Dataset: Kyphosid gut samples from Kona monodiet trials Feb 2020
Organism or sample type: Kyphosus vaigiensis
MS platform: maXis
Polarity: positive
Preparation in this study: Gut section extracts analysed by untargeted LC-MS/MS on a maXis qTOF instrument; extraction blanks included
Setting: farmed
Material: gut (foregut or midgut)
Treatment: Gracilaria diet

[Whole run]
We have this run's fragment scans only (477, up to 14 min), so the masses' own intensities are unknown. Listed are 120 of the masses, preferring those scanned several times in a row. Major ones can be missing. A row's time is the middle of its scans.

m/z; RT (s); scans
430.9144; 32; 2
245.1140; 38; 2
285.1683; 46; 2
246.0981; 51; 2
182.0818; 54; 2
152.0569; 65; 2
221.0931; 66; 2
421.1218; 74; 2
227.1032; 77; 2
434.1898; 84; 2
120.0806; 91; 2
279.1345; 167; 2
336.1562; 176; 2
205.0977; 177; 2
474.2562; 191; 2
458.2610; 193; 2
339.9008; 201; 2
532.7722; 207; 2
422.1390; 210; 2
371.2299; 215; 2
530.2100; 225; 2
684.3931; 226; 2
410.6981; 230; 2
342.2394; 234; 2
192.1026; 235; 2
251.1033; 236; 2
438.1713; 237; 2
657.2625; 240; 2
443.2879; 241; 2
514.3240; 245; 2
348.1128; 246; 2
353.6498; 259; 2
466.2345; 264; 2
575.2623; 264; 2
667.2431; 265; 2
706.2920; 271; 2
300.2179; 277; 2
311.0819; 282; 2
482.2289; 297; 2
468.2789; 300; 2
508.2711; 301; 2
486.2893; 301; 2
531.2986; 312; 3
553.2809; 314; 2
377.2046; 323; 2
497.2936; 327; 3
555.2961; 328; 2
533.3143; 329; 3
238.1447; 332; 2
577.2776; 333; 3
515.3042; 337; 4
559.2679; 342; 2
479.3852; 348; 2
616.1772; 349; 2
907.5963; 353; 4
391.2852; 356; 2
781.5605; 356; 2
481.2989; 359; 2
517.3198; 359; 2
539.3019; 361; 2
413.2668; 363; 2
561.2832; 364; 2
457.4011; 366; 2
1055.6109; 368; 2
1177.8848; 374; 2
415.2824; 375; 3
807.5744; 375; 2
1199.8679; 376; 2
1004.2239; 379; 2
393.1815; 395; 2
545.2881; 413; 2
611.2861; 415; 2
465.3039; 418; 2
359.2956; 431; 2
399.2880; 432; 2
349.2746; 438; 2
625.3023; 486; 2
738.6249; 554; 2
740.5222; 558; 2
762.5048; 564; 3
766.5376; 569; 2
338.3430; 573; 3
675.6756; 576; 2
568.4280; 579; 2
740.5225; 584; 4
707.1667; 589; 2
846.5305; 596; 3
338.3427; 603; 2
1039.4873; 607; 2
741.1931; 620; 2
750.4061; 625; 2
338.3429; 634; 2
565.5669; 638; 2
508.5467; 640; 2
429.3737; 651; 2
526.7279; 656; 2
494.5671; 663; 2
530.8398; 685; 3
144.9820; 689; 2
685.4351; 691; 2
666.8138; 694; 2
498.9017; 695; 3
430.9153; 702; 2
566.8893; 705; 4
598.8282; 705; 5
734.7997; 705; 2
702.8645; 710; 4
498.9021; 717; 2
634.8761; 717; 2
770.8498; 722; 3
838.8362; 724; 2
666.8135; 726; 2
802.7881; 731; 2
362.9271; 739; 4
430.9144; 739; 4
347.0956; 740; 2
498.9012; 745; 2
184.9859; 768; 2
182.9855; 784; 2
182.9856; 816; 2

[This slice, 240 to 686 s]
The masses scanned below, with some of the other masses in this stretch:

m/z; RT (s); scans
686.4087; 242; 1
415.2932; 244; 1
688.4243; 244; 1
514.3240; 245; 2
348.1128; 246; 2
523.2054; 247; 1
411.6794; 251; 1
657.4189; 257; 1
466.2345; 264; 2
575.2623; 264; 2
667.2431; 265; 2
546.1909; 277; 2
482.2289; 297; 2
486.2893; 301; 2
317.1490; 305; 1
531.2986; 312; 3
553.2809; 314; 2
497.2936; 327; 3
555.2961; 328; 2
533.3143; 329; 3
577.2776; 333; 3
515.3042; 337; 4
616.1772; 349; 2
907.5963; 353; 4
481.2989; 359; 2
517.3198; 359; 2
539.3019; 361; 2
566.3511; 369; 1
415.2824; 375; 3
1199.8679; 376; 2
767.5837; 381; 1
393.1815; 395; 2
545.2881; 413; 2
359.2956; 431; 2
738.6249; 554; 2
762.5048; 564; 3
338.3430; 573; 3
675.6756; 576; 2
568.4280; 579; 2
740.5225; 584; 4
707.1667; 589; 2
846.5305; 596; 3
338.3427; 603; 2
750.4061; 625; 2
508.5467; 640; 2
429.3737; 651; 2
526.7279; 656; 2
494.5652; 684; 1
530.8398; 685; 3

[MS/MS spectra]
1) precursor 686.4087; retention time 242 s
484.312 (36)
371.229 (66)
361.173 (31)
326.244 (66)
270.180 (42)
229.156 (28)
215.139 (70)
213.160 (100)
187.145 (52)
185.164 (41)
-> No formula scored well. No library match.

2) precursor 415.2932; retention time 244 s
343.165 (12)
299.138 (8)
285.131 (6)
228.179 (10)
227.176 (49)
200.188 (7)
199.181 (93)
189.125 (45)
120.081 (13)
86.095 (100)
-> Composition C20H39N4O5+; not identified further. A better scan would help confirm this.

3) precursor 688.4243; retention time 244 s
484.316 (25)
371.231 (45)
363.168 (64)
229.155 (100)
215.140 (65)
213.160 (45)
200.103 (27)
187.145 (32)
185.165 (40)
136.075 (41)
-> C31H58N7O10+; most likely C31H57N7O10 as [M+H]+. No structure assigned. A better scan would help confirm this.
Peak assignments:
m/z 136.075 C8H10NO+
m/z 185.165 C10H21N2O+
m/z 200.103 C8H14N3O3+
m/z 213.160 C11H21N2O2+
m/z 215.140 C10H19N2O3+
m/z 229.155 C11H21N2O3+
m/z 484.316 C28H42N3O4+

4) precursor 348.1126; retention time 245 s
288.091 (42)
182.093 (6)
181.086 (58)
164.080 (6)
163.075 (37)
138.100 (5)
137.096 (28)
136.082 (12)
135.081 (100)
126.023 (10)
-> Tentative composition C14H22NO7S+.
Peak assignments:
m/z 126.023 C2H8NO3S+
m/z 135.081 C9H11O+
m/z 137.096 C9H13O+
m/z 163.075 C10H11O2+
m/z 181.086 C10H13O3+
m/z 288.091 C12H18NO5S+

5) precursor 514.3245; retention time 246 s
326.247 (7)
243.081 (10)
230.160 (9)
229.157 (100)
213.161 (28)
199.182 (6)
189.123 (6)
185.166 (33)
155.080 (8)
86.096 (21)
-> C24H44N5O7+; most likely C24H43N5O7 as [M+H]+. No structure assigned. A better scan would help confirm this.
Peak assignments:
m/z 86.096 C5H12N+
m/z 185.166 C10H21N2O+
m/z 189.123 C8H17N2O3+
m/z 229.157 C14H19N3+•
m/z 243.081 C18H11O+
m/z 326.247 C22H32NO+

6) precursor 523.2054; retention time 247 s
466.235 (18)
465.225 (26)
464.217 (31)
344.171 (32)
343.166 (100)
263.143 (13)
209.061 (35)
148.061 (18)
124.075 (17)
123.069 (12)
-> No formula scored well. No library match.

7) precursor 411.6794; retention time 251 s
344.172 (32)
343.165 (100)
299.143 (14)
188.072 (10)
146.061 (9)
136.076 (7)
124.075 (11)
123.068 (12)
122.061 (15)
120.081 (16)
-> Small ions: 136.076 C8H10NO+, 120.081 C8H10N+. Commonly read as 120.081 (phenylalanine immonium), though other structures fit. No formula scored well. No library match.

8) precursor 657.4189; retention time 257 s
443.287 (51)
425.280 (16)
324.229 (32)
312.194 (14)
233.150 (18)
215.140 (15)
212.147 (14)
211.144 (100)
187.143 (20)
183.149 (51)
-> Tentative composition C31H57N6O9+.
Peak assignments:
m/z 183.149 C10H19N2O+
m/z 187.143 C9H19N2O2+
m/z 211.144 C11H19N2O2+
m/z 324.229 C17H30N3O3+
m/z 443.287 C21H39N4O6+
Chance of each structure for C31H56N6O9 [M+H]+:
CCC(C)C(N)C(=O)N1CCCC1C(=O)NC(CC(C)C)C(=O)NC(C(=O)NC(C(=O)NC(C(=O)O)C(C)CC)C(C)O)C(C)O (in silico) (12%)
none of these (88%)

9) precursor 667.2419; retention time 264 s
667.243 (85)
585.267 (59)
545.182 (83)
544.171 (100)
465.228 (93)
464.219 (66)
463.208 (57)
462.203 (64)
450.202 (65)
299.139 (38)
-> No formula scored well. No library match.

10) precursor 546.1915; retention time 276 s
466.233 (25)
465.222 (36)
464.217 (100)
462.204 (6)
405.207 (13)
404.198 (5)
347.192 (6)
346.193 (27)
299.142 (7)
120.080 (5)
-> Precursor loses SO3 to 466.233. Small ions: 120.080 C8H10N+. No formula scored well. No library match.

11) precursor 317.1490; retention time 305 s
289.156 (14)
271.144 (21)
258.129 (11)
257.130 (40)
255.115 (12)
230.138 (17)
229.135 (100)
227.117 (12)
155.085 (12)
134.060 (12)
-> C17H21N2O4+; most likely C17H20N2O4 as [M+H]+. No structure assigned.

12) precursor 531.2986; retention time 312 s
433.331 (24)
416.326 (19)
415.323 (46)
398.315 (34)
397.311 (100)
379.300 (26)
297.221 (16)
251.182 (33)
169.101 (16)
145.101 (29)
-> Composition C27H47O8S+; not identified further.

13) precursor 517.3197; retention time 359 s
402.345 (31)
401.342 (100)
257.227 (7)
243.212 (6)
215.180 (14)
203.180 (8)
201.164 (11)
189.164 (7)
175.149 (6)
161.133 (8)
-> C27H49O7S+; most likely C27H48O7S as [M+H]+. No structure assigned.

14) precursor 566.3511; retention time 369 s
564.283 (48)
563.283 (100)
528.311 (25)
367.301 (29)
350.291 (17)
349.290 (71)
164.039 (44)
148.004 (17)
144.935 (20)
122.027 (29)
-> No formula scored well. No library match.

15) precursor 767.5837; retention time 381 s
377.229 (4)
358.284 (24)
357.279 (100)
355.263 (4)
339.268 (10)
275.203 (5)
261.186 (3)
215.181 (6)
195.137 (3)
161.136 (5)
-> C48H79O7+; most likely C48H78O7 as [M+H]+. No structure assigned. Class: Steroids and steroid derivatives.
Peak assignments:
m/z 339.268 C24H35O+
m/z 357.279 C24H37O2+
Chance of each structure for C48H78O7 [M+H]+:
CC(CCC(=O)OC1CCC2(C)C(C1)CC(O)C1C2CCC2(C)C(C(C)CCC(=O)O)CCC12)C1CCC2C3C(O)CC4CC(O)CCC4(C)C3CCC12C (12%)
CC(CCC(=O)OC1CCC2(C)C(CCC3C2CC(O)C2(C)C(C(C)CCC(=O)O)CCC32)C1)C1CCC2C3CCC4CC(O)CCC4(C)C3CC(O)C12C (8%)
CC(CCC(=O)O)C1CCC2C3C(O)CC4CC(OC(=O)CCC(C)C5CCC6C7CCC8CC(O)CCC8(C)C7CC(O)C56C)CCC4(C)C3CCC12C (3%)
CC(CCC(=O)OC1CCC2(C)C(C1)CC(O)C1C2CCC2(C)C(C(C)CCC(=O)O)CCC12)C1CCC2C3CC(O)C4CC(O)CCC4(C)C3CCC12C (3%)
CC(CCC(=O)OC1CC2CC(O)CCC2(C)C2CCC3(C)C(C(C)CCC(=O)O)CCC3C12)C1CCC2C3C(O)CC4CC(O)CCC4(C)C3CCC12C (3%)
none of these (71%)

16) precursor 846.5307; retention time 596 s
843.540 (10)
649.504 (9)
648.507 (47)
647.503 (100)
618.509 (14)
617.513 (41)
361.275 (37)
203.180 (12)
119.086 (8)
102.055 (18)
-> Tentative composition C47H77NO10P+.
Peak assignments:
m/z 102.055 C4H8NO2+
m/z 119.086 C9H11+
m/z 203.180 C15H23+
m/z 361.275 C23H37O3+
m/z 617.513 C39H69O5+
m/z 618.509 C38H68NO5+
m/z 649.504 C39H69O7+
Chance of each structure for C47H76NO10P [M+H]+:
CCCCCC=CCC=CCC=CCC=CCCCC(=O)OCC(COP(=O)(O)OCCNCC(=O)O)OC(=O)CCCC=CCC=CCC=CCC=CCCCCC (in silico) (11%)
none of these (89%)

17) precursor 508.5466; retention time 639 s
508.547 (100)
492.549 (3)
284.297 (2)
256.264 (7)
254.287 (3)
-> C34H70NO+; most likely C34H69NO as [M+H]+. No structure assigned.

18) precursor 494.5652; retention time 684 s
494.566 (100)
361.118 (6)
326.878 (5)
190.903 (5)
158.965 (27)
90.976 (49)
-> Likely inorganic or metal-containing ion.

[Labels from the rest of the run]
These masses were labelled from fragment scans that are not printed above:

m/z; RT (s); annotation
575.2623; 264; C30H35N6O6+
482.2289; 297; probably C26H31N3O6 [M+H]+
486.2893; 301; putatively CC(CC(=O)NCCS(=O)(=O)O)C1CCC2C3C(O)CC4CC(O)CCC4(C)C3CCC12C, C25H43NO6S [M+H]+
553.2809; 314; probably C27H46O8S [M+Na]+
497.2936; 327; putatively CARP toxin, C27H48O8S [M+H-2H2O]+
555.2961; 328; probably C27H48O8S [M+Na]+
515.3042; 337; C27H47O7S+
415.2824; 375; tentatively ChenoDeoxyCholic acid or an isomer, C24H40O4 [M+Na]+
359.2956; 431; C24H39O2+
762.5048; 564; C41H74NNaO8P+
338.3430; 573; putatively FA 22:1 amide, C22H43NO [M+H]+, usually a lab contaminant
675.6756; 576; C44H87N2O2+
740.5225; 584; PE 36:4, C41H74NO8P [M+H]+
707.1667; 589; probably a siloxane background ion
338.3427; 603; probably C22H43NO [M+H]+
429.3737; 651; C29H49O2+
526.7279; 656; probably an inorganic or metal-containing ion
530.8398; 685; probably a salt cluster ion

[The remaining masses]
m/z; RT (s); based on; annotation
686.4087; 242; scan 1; unknown
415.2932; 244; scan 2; probably C20H39N4O5+
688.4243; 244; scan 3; probably C31H57N7O10 [M+H]+
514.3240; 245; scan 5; probably C24H43N5O7 [M+H]+
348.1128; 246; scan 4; tentatively C14H22NO7S+
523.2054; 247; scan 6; unknown
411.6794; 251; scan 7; unknown
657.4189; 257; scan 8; tentatively C31H57N6O9+
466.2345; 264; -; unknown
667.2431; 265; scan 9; unknown
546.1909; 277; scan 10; unknown
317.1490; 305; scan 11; probably C17H20N2O4 [M+H]+
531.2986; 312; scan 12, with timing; probably [M+H]+ of the molecule that gives 553.2809 (C27H46O8S)
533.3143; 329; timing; probably [M+H]+ of the molecule that gives 497.2936 (putatively CARP toxin)
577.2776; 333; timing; probably [M+2Na-H]+ of the molecule that gives 555.2961 (C27H48O8S)
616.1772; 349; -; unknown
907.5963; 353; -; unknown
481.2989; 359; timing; probably [M+H-2H2O]+ of the molecule that gives 517.3198 (C27H48O7S)
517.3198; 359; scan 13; probably C27H48O7S [M+H]+
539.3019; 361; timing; probably [M+Na]+ of the molecule that gives 517.3198 (C27H48O7S)
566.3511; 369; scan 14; unknown
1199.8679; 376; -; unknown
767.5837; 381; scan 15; probably C48H78O7 [M+H]+
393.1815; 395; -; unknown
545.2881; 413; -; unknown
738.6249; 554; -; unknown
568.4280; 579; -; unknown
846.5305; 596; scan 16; tentatively C47H77NO10P+
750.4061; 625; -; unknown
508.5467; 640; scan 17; probably C34H69NO [M+H]+
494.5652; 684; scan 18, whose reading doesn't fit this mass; unknown

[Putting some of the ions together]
- At 314 s, 2 masses probably come from one molecule, C27H46O8S: 553.2809 [M+Na]+ and 531.2986 [M+H]+.
- At 327 s, 2 masses probably come from one molecule, putatively CARP toxin (C27H48O8S): 497.2936 [M+H-2H2O]+ and 533.3143 [M+H]+.
- At 328 s, 2 masses probably come from one molecule, C27H48O8S: 555.2961 [M+Na]+ and 577.2776 [M+2Na-H]+.
- At 359 s, 3 masses probably come from one molecule, C27H48O7S: 517.3198 [M+H]+, 539.3019 [M+Na]+ and 481.2989 [M+H-2H2O]+.